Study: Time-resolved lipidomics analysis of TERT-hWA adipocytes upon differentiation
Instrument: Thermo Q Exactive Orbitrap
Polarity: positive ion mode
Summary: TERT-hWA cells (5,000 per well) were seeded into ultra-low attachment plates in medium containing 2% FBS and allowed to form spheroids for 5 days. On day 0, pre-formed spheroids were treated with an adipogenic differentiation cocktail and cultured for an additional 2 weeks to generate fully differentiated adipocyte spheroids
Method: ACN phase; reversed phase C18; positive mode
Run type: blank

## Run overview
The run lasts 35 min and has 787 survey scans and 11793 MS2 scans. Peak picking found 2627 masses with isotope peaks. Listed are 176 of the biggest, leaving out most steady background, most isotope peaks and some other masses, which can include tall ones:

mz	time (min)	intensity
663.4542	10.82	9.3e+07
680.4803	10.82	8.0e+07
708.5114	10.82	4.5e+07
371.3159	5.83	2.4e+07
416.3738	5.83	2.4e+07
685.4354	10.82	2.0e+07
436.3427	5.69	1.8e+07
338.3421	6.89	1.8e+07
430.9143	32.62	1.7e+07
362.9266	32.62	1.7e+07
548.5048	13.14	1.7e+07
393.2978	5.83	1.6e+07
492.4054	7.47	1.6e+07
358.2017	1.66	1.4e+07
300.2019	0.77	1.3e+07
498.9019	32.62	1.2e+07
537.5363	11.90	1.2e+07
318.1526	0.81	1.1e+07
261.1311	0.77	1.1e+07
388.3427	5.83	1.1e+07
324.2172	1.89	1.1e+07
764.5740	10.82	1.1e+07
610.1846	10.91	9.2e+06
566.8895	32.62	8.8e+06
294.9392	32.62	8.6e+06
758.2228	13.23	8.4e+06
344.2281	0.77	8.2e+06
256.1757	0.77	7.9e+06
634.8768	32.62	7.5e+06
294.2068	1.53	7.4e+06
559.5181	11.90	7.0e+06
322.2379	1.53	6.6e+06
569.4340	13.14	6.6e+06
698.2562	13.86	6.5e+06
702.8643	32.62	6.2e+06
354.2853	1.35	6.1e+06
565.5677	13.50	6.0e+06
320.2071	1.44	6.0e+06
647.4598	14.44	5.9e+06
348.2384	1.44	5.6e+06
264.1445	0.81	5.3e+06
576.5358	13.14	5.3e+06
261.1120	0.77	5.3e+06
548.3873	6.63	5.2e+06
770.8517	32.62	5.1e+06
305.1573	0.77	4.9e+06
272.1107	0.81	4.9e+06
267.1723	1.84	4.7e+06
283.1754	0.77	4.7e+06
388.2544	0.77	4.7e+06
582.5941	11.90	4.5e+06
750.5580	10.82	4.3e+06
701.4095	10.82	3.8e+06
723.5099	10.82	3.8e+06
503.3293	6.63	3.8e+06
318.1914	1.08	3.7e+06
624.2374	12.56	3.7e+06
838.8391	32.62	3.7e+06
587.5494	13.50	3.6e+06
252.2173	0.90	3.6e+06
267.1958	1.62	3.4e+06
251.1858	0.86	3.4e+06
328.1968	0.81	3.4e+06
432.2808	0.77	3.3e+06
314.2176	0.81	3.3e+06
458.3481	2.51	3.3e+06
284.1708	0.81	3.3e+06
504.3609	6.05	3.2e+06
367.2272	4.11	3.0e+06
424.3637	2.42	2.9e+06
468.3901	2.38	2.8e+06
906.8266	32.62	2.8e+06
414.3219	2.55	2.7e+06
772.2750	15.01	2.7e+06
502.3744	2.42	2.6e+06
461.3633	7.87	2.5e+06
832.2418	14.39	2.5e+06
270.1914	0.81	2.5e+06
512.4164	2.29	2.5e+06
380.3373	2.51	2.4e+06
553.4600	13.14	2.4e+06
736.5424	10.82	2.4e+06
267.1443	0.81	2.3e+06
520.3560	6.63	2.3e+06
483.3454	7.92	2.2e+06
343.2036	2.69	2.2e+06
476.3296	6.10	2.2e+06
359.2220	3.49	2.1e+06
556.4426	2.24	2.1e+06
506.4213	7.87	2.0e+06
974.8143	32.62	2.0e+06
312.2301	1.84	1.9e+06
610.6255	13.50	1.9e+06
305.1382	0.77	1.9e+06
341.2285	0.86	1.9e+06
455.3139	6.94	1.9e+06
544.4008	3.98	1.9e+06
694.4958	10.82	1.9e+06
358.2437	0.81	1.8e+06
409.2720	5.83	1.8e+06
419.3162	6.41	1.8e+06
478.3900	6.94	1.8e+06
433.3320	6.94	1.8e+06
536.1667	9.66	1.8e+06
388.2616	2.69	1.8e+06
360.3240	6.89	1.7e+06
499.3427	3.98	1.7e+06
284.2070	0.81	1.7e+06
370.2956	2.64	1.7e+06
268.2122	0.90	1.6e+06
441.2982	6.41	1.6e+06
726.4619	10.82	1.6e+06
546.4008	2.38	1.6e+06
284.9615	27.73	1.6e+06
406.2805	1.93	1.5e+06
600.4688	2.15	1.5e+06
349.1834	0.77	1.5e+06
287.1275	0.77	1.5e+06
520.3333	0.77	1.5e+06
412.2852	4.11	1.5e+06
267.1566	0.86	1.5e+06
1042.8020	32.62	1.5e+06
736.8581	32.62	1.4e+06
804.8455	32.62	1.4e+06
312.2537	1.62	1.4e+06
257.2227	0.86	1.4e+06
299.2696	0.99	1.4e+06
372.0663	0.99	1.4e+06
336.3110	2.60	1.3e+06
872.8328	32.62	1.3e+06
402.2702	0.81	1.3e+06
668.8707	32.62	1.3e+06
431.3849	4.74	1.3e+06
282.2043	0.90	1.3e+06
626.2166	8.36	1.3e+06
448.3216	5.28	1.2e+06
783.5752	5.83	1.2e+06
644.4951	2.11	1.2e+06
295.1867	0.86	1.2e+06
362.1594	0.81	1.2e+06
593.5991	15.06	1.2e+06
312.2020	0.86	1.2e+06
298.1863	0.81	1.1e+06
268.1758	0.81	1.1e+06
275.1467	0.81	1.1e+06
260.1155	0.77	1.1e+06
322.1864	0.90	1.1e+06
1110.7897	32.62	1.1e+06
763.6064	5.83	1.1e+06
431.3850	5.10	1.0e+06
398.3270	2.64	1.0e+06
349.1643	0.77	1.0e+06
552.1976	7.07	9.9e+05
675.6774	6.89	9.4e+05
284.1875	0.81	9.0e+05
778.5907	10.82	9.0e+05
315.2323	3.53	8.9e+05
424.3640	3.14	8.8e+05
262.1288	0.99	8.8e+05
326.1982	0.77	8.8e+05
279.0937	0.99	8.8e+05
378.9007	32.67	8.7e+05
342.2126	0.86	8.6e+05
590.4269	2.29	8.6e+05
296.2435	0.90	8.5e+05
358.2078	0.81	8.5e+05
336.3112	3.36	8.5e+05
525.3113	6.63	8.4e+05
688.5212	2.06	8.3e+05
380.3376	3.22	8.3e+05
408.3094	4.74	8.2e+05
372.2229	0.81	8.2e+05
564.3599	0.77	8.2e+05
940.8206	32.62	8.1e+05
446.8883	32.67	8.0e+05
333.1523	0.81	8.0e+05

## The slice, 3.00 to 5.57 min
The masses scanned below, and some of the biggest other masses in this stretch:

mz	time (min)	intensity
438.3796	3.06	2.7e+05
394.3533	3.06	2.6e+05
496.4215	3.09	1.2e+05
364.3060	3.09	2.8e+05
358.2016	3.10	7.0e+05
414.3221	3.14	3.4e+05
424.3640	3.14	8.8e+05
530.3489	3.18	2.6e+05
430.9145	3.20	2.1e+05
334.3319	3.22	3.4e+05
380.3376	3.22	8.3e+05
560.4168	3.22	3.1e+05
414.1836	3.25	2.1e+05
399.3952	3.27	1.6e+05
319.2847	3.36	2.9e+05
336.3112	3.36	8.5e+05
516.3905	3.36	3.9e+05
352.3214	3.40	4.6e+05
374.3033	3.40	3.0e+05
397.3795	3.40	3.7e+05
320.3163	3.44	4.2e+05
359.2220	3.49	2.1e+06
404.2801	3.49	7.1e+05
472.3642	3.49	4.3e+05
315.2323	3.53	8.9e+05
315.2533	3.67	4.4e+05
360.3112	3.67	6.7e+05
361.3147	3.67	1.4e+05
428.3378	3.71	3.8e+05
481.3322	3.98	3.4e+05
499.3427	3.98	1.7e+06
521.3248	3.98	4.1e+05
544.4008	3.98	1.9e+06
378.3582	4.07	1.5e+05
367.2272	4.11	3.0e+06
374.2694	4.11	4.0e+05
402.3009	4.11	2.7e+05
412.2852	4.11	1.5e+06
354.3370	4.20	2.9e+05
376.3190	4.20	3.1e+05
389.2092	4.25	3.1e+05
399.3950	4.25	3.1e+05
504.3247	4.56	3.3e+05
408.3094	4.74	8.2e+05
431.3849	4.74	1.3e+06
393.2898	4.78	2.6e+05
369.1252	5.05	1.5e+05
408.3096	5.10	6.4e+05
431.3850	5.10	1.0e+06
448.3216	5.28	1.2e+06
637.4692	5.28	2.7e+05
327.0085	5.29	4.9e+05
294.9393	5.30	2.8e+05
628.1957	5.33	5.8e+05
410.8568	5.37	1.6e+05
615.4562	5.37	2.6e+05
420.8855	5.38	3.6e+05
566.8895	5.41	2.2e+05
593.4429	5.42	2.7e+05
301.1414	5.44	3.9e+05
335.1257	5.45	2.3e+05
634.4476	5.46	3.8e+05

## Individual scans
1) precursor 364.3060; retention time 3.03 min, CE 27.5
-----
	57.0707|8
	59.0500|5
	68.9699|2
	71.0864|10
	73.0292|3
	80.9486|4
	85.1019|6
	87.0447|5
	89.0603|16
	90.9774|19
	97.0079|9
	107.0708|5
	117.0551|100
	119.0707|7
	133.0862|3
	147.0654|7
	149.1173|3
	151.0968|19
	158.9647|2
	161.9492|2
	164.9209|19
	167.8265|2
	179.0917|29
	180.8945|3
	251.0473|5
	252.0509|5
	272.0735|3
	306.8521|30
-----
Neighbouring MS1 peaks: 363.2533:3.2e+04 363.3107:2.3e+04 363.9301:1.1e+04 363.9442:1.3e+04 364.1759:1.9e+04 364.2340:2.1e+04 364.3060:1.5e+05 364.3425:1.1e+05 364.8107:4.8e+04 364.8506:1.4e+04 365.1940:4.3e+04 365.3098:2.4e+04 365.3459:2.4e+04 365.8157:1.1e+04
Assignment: [M+NH4]+ of C19H38O5; a weak lead is methyl 2-[2-(2-dodecoxyethoxy)ethoxy]acetate, CCCCCCCCCCCCOCCOCCOCC(=O)OC or something close to it. (p = 0.53) The spectrum may be mixed.
Fragment ions:
- 57.0707: C4H9+
- 59.0500: C3H7O+
- 71.0864: C5H11+
- 85.1019: C6H13+
- 87.0447: C4H7O2+
- 107.0708: C4H11O3+
- 117.0551: C5H9O3+
- 119.0707: C5H11O3+
- 147.0654: C6H11O4+
- 151.0968: C6H15O4+
- 179.0917: C7H15O5+

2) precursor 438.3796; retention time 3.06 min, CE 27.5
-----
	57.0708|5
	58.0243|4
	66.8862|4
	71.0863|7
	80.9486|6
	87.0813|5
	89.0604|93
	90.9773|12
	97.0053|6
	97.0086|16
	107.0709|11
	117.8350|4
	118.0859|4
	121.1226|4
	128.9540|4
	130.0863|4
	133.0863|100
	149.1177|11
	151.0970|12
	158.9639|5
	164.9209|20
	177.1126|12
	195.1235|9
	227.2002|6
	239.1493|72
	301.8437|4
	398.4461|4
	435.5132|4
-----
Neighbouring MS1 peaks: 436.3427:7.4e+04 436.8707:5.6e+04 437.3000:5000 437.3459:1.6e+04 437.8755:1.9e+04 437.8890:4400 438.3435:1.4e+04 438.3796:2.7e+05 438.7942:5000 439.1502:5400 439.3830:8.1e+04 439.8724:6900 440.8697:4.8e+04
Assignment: C23H52NO6+; most likely C23H48O6 as [M+NH4]+. No structure assigned. (p = 0.83). Class: Organooxygen compounds.
Possible structures for C23H48O6 [M+NH4]+ (probability):
- 2-[2-[2-[2-(2-tridecoxyethoxy)ethoxy]ethoxy]ethoxy]ethanol, CCCCCCCCCCCCCOCCOCCOCCOCCOCCO: 0.15
- CCCCCCCCCCCC(C)OCCOCCOCCOCCOCCO (in silico): 0.08
- none of these: 0.77
Fragment ions:
- 57.0708: C4H9+
- 71.0863: C5H11+
- 87.0813: C5H11O+
- 107.0709: C4H11O3+
- 149.1177: C7H17O3+
- 151.0970: C6H15O4+
- 195.1235: C8H19O5+
- 227.2002: C14H27O2+
- 239.1493: C10H23O6+

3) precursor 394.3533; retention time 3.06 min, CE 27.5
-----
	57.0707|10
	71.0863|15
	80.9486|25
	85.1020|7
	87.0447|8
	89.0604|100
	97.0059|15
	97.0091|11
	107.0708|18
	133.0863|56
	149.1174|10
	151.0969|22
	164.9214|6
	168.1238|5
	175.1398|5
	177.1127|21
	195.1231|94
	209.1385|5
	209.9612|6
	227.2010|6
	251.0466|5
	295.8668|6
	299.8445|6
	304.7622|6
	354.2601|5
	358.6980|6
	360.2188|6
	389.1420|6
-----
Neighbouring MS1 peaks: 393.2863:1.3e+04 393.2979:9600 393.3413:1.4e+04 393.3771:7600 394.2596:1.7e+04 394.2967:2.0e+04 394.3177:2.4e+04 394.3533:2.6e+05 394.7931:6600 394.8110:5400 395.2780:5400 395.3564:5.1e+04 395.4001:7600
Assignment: C21H48NO5+; most likely C21H44O5 as [M+NH4]+. No structure assigned. (p = 0.87). Class: Organooxygen compounds.
Possible structures for C21H44O5 [M+NH4]+ (probability):
- 2-[2-[2-(2-tridecoxyethoxy)ethoxy]ethoxy]ethanol, CCCCCCCCCCCCCOCCOCCOCCOCCO: 0.23
- CCCCCCCCCCCC(C)OCCOCCOCCOCCO (in silico): 0.04
- none of these: 0.73
Fragment ions:
- 57.0707: C4H9+
- 71.0863: C5H11+
- 85.1020: C6H13+
- 87.0447: C4H7O2+
- 107.0708: C4H11O3+
- 149.1174: C7H17O3+
- 151.0969: C6H15O4+
- 195.1231: C8H19O5+
- 209.1385: C9H21O5+

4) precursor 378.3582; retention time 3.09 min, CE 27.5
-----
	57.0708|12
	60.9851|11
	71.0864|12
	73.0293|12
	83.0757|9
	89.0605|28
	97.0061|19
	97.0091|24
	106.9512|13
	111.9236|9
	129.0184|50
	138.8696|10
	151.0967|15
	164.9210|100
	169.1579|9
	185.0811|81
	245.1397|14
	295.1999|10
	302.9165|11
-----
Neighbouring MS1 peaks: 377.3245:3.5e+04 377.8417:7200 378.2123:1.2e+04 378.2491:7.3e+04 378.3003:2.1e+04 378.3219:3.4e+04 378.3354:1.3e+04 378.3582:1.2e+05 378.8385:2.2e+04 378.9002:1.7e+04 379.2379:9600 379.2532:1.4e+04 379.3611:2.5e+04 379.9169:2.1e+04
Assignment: Tentative composition C21H48NO4+. The call may need more than this one scan. The spectrum may be mixed.

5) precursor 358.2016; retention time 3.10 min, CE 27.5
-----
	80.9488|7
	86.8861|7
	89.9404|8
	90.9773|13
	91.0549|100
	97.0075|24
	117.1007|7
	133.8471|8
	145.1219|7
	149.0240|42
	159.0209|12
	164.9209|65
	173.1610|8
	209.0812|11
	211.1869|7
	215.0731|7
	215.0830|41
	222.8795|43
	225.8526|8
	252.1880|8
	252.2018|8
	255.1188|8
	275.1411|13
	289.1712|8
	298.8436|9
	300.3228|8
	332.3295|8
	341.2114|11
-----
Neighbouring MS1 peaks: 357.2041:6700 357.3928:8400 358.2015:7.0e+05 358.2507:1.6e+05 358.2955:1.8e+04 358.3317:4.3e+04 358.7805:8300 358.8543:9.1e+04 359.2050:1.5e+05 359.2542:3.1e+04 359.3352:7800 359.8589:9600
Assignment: Tentative composition C21H28NO4+. The call may need more than this one scan. Much of the strong signal is not assigned to this ion.

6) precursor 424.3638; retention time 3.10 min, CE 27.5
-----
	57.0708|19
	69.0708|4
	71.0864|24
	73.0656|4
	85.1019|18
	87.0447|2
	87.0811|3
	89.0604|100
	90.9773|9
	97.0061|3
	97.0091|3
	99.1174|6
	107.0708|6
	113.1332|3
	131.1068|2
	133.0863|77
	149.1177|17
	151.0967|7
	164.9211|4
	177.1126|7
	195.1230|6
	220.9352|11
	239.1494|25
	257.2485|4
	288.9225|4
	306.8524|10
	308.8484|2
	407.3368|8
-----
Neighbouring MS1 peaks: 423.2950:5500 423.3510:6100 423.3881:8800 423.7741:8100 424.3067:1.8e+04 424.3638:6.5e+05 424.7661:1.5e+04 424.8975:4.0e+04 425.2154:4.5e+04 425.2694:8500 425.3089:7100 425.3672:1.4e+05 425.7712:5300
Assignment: [M+NH4]+ of C22H46O6; a weak lead is Laureth-5, CCCCCCCCCCCCOCCOCCOCCOCCOCCO or something close to it. (p = 0.67).
Fragment ions:
- 57.0708: C4H9+
- 69.0708: C5H9+
- 71.0864: C5H11+
- 73.0656: C4H9O+
- 85.1019: C6H13+
- 99.1174: C7H15+
- 107.0708: C4H11O3+
- 149.1177: C7H17O3+
- 151.0967: C6H15O4+
- 195.1230: C8H19O5+
- 239.1494: C10H23O6+
- 407.3368: C22H47O6+

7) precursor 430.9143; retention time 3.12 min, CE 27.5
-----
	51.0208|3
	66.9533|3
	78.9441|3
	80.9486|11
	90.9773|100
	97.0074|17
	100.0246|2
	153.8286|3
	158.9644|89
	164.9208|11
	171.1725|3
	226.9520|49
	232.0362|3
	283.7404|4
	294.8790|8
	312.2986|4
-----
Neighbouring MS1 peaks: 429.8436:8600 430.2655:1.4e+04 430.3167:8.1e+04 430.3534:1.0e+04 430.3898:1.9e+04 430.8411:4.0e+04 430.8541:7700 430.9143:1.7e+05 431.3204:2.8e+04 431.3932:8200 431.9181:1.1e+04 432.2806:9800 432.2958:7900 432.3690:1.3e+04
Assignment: Reads as salt cluster ion. (p = 0.84)

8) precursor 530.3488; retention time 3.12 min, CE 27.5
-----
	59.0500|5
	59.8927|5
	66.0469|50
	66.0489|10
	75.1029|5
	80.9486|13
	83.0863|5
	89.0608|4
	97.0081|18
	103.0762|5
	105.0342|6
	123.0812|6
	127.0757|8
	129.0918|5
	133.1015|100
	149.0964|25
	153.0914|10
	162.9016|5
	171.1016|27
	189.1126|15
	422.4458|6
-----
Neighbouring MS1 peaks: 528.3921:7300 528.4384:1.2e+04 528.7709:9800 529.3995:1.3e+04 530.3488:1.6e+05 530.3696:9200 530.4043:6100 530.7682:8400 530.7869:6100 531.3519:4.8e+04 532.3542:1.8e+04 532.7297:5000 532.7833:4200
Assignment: C31H48NO6+; most likely C31H44O6 as [M+NH4]+. No structure assigned. A better scan would help confirm this. (p = 0.71).
Fragment ions:
- 59.0500: C3H7O+
- 83.0863: C6H11+
- 103.0762: C5H11O2+
- 105.0342: C7H5O+
- 123.0812: C8H11O+
- 127.0757: C7H11O2+
- 129.0918: C7H13O2+
- 133.1015: C10H13+
- 149.0964: C10H13O+
- 153.0914: C9H13O2+
- 171.1016: C9H15O3+
- 189.1126: C9H17O4+

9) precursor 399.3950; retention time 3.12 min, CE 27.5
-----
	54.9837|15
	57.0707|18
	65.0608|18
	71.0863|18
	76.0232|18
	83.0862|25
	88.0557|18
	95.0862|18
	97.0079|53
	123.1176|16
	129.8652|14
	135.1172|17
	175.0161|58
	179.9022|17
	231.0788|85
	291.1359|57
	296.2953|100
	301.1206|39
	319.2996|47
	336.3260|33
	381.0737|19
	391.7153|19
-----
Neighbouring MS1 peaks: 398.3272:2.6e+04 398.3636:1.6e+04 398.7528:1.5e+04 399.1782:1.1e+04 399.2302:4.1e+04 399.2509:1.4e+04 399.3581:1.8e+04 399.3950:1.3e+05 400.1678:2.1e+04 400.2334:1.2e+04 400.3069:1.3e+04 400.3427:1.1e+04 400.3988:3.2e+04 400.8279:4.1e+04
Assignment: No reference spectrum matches. Formula: undetermined. Small ions: 135.1172 C10H15+, 123.1176 C9H15+, 95.0862 C7H11+.

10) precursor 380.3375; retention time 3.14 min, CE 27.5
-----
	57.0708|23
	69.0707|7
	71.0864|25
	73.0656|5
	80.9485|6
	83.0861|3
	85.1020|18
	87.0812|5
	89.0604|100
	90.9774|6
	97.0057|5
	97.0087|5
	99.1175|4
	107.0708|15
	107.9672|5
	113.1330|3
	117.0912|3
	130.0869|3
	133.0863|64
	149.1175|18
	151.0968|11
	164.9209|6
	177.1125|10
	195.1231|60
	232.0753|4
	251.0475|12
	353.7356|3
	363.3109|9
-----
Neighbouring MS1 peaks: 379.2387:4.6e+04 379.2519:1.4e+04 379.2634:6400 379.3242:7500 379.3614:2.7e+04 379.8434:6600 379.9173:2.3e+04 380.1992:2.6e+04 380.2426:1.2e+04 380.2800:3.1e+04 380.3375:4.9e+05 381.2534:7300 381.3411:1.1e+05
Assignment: [M+NH4]+ of C20H42O5; a weak lead is 3,6,9,12-Tetraoxatetracosan-1-ol, CCCCCCCCCCCCOCCOCCOCCOCCO or something close to it. (p = 0.58).
Fragment ions:
- 57.0708: C4H9+
- 69.0707: C5H9+
- 71.0864: C5H11+
- 73.0656: C4H9O+
- 85.1020: C6H13+
- 87.0812: C5H11O+
- 107.0708: C4H11O3+
- 149.1175: C7H17O3+
- 151.0968: C6H15O4+
- 195.1231: C8H19O5+
- 363.3109: C20H43O5+

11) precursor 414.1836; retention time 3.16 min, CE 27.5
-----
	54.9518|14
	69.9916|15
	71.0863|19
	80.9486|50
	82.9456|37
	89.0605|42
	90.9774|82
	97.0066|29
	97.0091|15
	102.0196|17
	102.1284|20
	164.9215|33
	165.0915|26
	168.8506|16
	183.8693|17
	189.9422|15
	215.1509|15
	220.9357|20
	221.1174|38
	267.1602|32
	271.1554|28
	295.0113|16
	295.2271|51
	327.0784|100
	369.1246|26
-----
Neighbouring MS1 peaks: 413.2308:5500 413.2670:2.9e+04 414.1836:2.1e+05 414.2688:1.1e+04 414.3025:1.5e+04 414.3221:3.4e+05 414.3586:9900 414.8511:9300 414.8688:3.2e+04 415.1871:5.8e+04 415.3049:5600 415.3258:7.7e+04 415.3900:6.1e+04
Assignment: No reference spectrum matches. Formula: undetermined. Small ions: 165.0915 C10H13O2+, 102.1284 C6H16N+. The spectrum may be mixed.

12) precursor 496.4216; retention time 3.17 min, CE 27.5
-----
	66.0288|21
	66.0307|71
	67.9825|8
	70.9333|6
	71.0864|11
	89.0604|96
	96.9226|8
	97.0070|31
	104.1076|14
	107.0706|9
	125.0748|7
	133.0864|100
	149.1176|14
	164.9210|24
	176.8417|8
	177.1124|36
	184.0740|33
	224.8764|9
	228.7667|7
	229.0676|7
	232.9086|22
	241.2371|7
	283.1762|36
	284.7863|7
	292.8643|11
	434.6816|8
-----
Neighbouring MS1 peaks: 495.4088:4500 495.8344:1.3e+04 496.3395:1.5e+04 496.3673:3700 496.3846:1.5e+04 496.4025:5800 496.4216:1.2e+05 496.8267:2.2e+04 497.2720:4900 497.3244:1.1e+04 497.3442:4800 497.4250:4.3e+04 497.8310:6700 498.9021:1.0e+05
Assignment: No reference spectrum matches. Formula: undetermined. Small ions: 149.1176 C7H17O3+, 133.0864 C6H13O3+, 107.0706 C4H11O3+, 104.1076 C5H14NO+. Possible markers: 133.0864 (polyethylene glycol unit).

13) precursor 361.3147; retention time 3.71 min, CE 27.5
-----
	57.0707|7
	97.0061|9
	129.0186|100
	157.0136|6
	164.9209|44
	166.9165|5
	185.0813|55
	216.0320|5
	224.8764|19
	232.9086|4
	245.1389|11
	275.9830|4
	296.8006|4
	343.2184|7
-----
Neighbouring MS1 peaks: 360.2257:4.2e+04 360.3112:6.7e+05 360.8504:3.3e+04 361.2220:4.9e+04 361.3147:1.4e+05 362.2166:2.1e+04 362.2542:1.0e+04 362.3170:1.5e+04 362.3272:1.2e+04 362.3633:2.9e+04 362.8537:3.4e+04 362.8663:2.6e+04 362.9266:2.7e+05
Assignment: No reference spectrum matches. Formula: undetermined. Small ions: 157.0136 C6H5O5+, 129.0186 C5H5O4+.

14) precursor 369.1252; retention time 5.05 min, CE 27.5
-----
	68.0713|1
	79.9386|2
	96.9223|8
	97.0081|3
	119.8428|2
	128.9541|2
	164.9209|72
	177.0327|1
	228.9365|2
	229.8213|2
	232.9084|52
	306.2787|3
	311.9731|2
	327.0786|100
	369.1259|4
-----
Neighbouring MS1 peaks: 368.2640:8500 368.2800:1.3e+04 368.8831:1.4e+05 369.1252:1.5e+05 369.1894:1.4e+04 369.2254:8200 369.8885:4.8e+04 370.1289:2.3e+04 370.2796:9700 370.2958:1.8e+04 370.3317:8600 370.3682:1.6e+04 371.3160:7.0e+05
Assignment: Tentative composition C21H22O4P+. The call may need more than this one scan. Much of the strong signal is not assigned to this ion. The spectrum may be mixed.

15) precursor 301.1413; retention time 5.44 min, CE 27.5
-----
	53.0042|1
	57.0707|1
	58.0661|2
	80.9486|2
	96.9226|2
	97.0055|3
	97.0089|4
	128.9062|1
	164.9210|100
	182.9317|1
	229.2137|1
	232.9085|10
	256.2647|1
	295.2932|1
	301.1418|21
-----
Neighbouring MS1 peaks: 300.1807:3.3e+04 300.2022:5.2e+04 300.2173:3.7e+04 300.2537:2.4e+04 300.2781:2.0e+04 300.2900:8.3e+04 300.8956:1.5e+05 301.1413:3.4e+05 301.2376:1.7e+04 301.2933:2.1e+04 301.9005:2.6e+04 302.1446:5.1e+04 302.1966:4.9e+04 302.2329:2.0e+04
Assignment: Ion formula C16H22NaO4+; adduct and structure open. This ion alone may not settle the call. Much of the strong signal is not assigned to this ion.

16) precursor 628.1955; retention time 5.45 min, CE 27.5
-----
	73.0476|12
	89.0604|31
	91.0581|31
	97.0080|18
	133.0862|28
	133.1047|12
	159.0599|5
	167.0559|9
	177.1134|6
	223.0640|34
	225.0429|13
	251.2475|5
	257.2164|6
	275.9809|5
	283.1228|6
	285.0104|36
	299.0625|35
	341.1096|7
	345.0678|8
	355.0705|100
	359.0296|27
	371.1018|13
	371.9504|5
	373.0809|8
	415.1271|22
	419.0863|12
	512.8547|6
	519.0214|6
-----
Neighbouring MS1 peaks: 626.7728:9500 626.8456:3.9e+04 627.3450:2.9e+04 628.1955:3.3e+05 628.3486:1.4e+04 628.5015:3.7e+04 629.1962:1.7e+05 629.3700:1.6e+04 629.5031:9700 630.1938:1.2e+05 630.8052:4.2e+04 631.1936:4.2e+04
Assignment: Reads as siloxane background ion. (p = 0.95)

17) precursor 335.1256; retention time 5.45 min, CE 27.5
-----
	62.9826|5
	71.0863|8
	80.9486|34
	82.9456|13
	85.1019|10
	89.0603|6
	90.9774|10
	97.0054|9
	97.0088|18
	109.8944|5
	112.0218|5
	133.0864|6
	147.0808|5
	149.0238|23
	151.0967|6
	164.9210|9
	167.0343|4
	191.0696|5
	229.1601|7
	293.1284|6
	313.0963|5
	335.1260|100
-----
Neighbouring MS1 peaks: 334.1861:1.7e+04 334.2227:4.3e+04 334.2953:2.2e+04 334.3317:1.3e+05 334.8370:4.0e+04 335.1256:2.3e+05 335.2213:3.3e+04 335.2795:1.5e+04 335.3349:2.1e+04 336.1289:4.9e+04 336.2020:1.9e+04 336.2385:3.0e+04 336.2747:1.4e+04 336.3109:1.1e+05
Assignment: Ion formula C19H20NaO4+; adduct and structure open. This ion alone may not settle the call.

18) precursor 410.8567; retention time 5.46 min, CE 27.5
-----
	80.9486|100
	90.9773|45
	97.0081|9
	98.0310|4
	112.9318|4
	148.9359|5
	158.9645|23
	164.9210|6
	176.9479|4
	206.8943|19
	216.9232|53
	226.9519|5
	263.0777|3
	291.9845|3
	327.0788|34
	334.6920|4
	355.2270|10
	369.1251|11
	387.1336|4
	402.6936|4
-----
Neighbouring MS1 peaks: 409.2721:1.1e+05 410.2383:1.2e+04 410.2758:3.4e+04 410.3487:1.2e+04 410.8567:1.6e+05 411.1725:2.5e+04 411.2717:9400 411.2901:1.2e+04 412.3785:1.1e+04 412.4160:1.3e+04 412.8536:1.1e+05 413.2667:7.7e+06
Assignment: Probably not a sample metabolite as such: salt cluster ion, C4H4O8Cl2Na7+. (p = 0.89)

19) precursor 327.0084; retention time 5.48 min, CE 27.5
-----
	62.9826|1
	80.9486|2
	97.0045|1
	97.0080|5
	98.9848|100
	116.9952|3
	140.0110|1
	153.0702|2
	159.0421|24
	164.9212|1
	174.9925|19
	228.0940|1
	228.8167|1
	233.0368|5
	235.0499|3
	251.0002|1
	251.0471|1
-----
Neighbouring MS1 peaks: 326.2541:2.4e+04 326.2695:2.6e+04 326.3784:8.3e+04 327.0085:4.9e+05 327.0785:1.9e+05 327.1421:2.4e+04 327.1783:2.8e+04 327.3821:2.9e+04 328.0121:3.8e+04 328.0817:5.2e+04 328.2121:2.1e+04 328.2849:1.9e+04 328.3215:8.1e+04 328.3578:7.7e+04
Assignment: Tentative composition C9H19Cl3O4P+.

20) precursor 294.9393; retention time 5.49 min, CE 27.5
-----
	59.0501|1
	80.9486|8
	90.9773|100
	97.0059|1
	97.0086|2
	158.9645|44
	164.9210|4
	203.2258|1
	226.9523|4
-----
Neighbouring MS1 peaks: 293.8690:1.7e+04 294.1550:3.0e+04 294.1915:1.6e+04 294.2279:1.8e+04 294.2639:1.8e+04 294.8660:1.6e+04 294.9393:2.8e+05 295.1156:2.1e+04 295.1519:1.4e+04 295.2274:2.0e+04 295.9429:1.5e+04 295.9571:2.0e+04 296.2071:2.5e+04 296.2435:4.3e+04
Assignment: Reads as salt cluster ion. (p = 0.80)

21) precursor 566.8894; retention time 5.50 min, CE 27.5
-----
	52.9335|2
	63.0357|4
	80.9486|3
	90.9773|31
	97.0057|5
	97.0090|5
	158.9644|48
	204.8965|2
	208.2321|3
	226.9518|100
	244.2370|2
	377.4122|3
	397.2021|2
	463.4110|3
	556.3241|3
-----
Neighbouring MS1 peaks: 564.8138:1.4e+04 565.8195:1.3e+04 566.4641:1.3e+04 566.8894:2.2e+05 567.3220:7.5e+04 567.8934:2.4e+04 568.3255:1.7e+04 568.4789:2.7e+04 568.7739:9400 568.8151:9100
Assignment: Reads as salt cluster ion. (p = 0.80)

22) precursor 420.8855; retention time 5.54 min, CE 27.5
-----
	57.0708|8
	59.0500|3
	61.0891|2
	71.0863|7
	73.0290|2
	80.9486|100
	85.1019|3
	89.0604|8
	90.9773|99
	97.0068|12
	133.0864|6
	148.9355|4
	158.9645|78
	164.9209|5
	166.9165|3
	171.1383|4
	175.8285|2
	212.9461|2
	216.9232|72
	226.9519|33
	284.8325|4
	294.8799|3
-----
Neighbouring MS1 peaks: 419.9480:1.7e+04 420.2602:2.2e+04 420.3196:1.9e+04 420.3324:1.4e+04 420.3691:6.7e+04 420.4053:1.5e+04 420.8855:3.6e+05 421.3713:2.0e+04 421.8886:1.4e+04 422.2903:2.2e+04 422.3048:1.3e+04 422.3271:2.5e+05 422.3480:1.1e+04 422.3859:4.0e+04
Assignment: Reads as inorganic or metal-containing ion. (p = 0.80)

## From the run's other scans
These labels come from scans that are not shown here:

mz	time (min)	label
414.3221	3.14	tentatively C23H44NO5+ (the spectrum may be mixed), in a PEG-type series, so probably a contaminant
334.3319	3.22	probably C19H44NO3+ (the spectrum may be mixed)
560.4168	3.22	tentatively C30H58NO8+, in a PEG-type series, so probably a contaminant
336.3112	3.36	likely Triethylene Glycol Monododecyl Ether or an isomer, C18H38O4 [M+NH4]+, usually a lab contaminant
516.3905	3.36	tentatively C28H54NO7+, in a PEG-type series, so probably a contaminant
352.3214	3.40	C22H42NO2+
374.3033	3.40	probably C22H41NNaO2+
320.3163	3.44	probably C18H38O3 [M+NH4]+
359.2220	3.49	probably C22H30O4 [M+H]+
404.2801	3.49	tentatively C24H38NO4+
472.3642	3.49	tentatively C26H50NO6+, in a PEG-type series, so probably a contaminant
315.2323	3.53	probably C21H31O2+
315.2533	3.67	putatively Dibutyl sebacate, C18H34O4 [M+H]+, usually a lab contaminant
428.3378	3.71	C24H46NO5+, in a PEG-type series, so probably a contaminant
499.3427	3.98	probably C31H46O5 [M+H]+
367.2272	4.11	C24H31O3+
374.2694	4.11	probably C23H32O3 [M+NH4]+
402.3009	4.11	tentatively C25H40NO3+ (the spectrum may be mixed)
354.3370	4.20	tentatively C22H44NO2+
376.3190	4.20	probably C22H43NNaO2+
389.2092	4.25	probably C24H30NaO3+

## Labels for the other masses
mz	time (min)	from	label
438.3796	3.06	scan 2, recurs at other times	probably C23H48O6 [M+NH4]+ (perhaps background, or a peak's tail)
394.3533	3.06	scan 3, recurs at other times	probably C21H44O5 [M+NH4]+ (perhaps background, or a peak's tail)
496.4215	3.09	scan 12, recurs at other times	unknown (perhaps background, or a peak's tail)
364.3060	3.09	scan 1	tentatively methyl 2-[2-(2-dodecoxyethoxy)ethoxy]acetate or an isomer, C19H38O5 [M+NH4]+ (the spectrum may be mixed), usually a lab contaminant
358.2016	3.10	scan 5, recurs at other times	tentatively C21H28NO4+ (the spectrum may be mixed) (perhaps background, or a peak's tail)
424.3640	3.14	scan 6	tentatively Laureth-5 or an isomer, C22H46O6 [M+NH4]+, usually a lab contaminant
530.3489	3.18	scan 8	probably C31H44O6 [M+NH4]+
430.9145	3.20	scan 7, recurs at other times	probably a salt cluster ion (perhaps background, or a peak's tail)
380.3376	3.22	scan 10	tentatively 3,6,9,12-Tetraoxatetracosan-1-ol or an isomer, C20H42O5 [M+NH4]+, usually a lab contaminant
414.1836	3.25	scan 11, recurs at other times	unknown (perhaps background, or a peak's tail)
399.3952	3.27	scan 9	unknown
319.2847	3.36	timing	probably [M+H]+ of the molecule that gives 336.3112 (likely Triethylene Glycol Monododecyl Ether or an isomer), usually a lab contaminant
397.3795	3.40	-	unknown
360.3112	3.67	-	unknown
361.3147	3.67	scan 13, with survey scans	probably an isotope peak of 360.3112
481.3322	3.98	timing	probably [M+H-H2O]+ of the molecule that gives 499.3427 (C31H46O5)
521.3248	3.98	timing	probably [M+Na]+ of the molecule that gives 499.3427 (C31H46O5)
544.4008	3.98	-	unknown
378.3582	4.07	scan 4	tentatively C21H48NO4+ (the spectrum may be mixed)
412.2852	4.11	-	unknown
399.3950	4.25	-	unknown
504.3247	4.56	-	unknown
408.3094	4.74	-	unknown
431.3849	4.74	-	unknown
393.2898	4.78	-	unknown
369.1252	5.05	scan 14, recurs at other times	tentatively C21H22O4P+ (the spectrum may be mixed) (perhaps background, or a peak's tail)
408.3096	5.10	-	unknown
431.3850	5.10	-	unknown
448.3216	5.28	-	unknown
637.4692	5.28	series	probably a PEG-type polymer or detergent, one of a series with steps of C2H4O
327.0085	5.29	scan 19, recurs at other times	tentatively C9H19Cl3O4P+ (perhaps background, or a peak's tail)
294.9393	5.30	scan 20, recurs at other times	probably a salt cluster ion (perhaps background, or a peak's tail)
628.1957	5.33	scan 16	probably a siloxane background ion
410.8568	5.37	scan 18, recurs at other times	probably a salt cluster ion (perhaps background, or a peak's tail)
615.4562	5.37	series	probably a PEG-type polymer or detergent, one of a series with steps of C2H4O
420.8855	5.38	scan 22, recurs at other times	probably an inorganic or metal-containing ion (perhaps background, or a peak's tail)
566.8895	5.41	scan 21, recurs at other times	probably a salt cluster ion (perhaps background, or a peak's tail)
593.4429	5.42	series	probably a PEG-type polymer or detergent, one of a series with steps of C2H4O
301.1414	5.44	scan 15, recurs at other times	probably C16H22NaO4+ (the spectrum may be mixed) (perhaps background, or a peak's tail)
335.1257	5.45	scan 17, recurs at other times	probably C19H20NaO4+ (perhaps background, or a peak's tail)
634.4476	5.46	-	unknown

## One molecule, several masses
- At 3.36 min, 2 masses probably come from one molecule, likely Triethylene Glycol Monododecyl Ether or an isomer (C18H38O4), usually a lab contaminant: 336.3112 [M+NH4]+ and 319.2847 [M+H]+.
- At 3.98 min, 3 masses probably come from one molecule, C31H46O5: 499.3427 [M+H]+, 521.3248 [M+Na]+ and 481.3322 [M+H-H2O]+.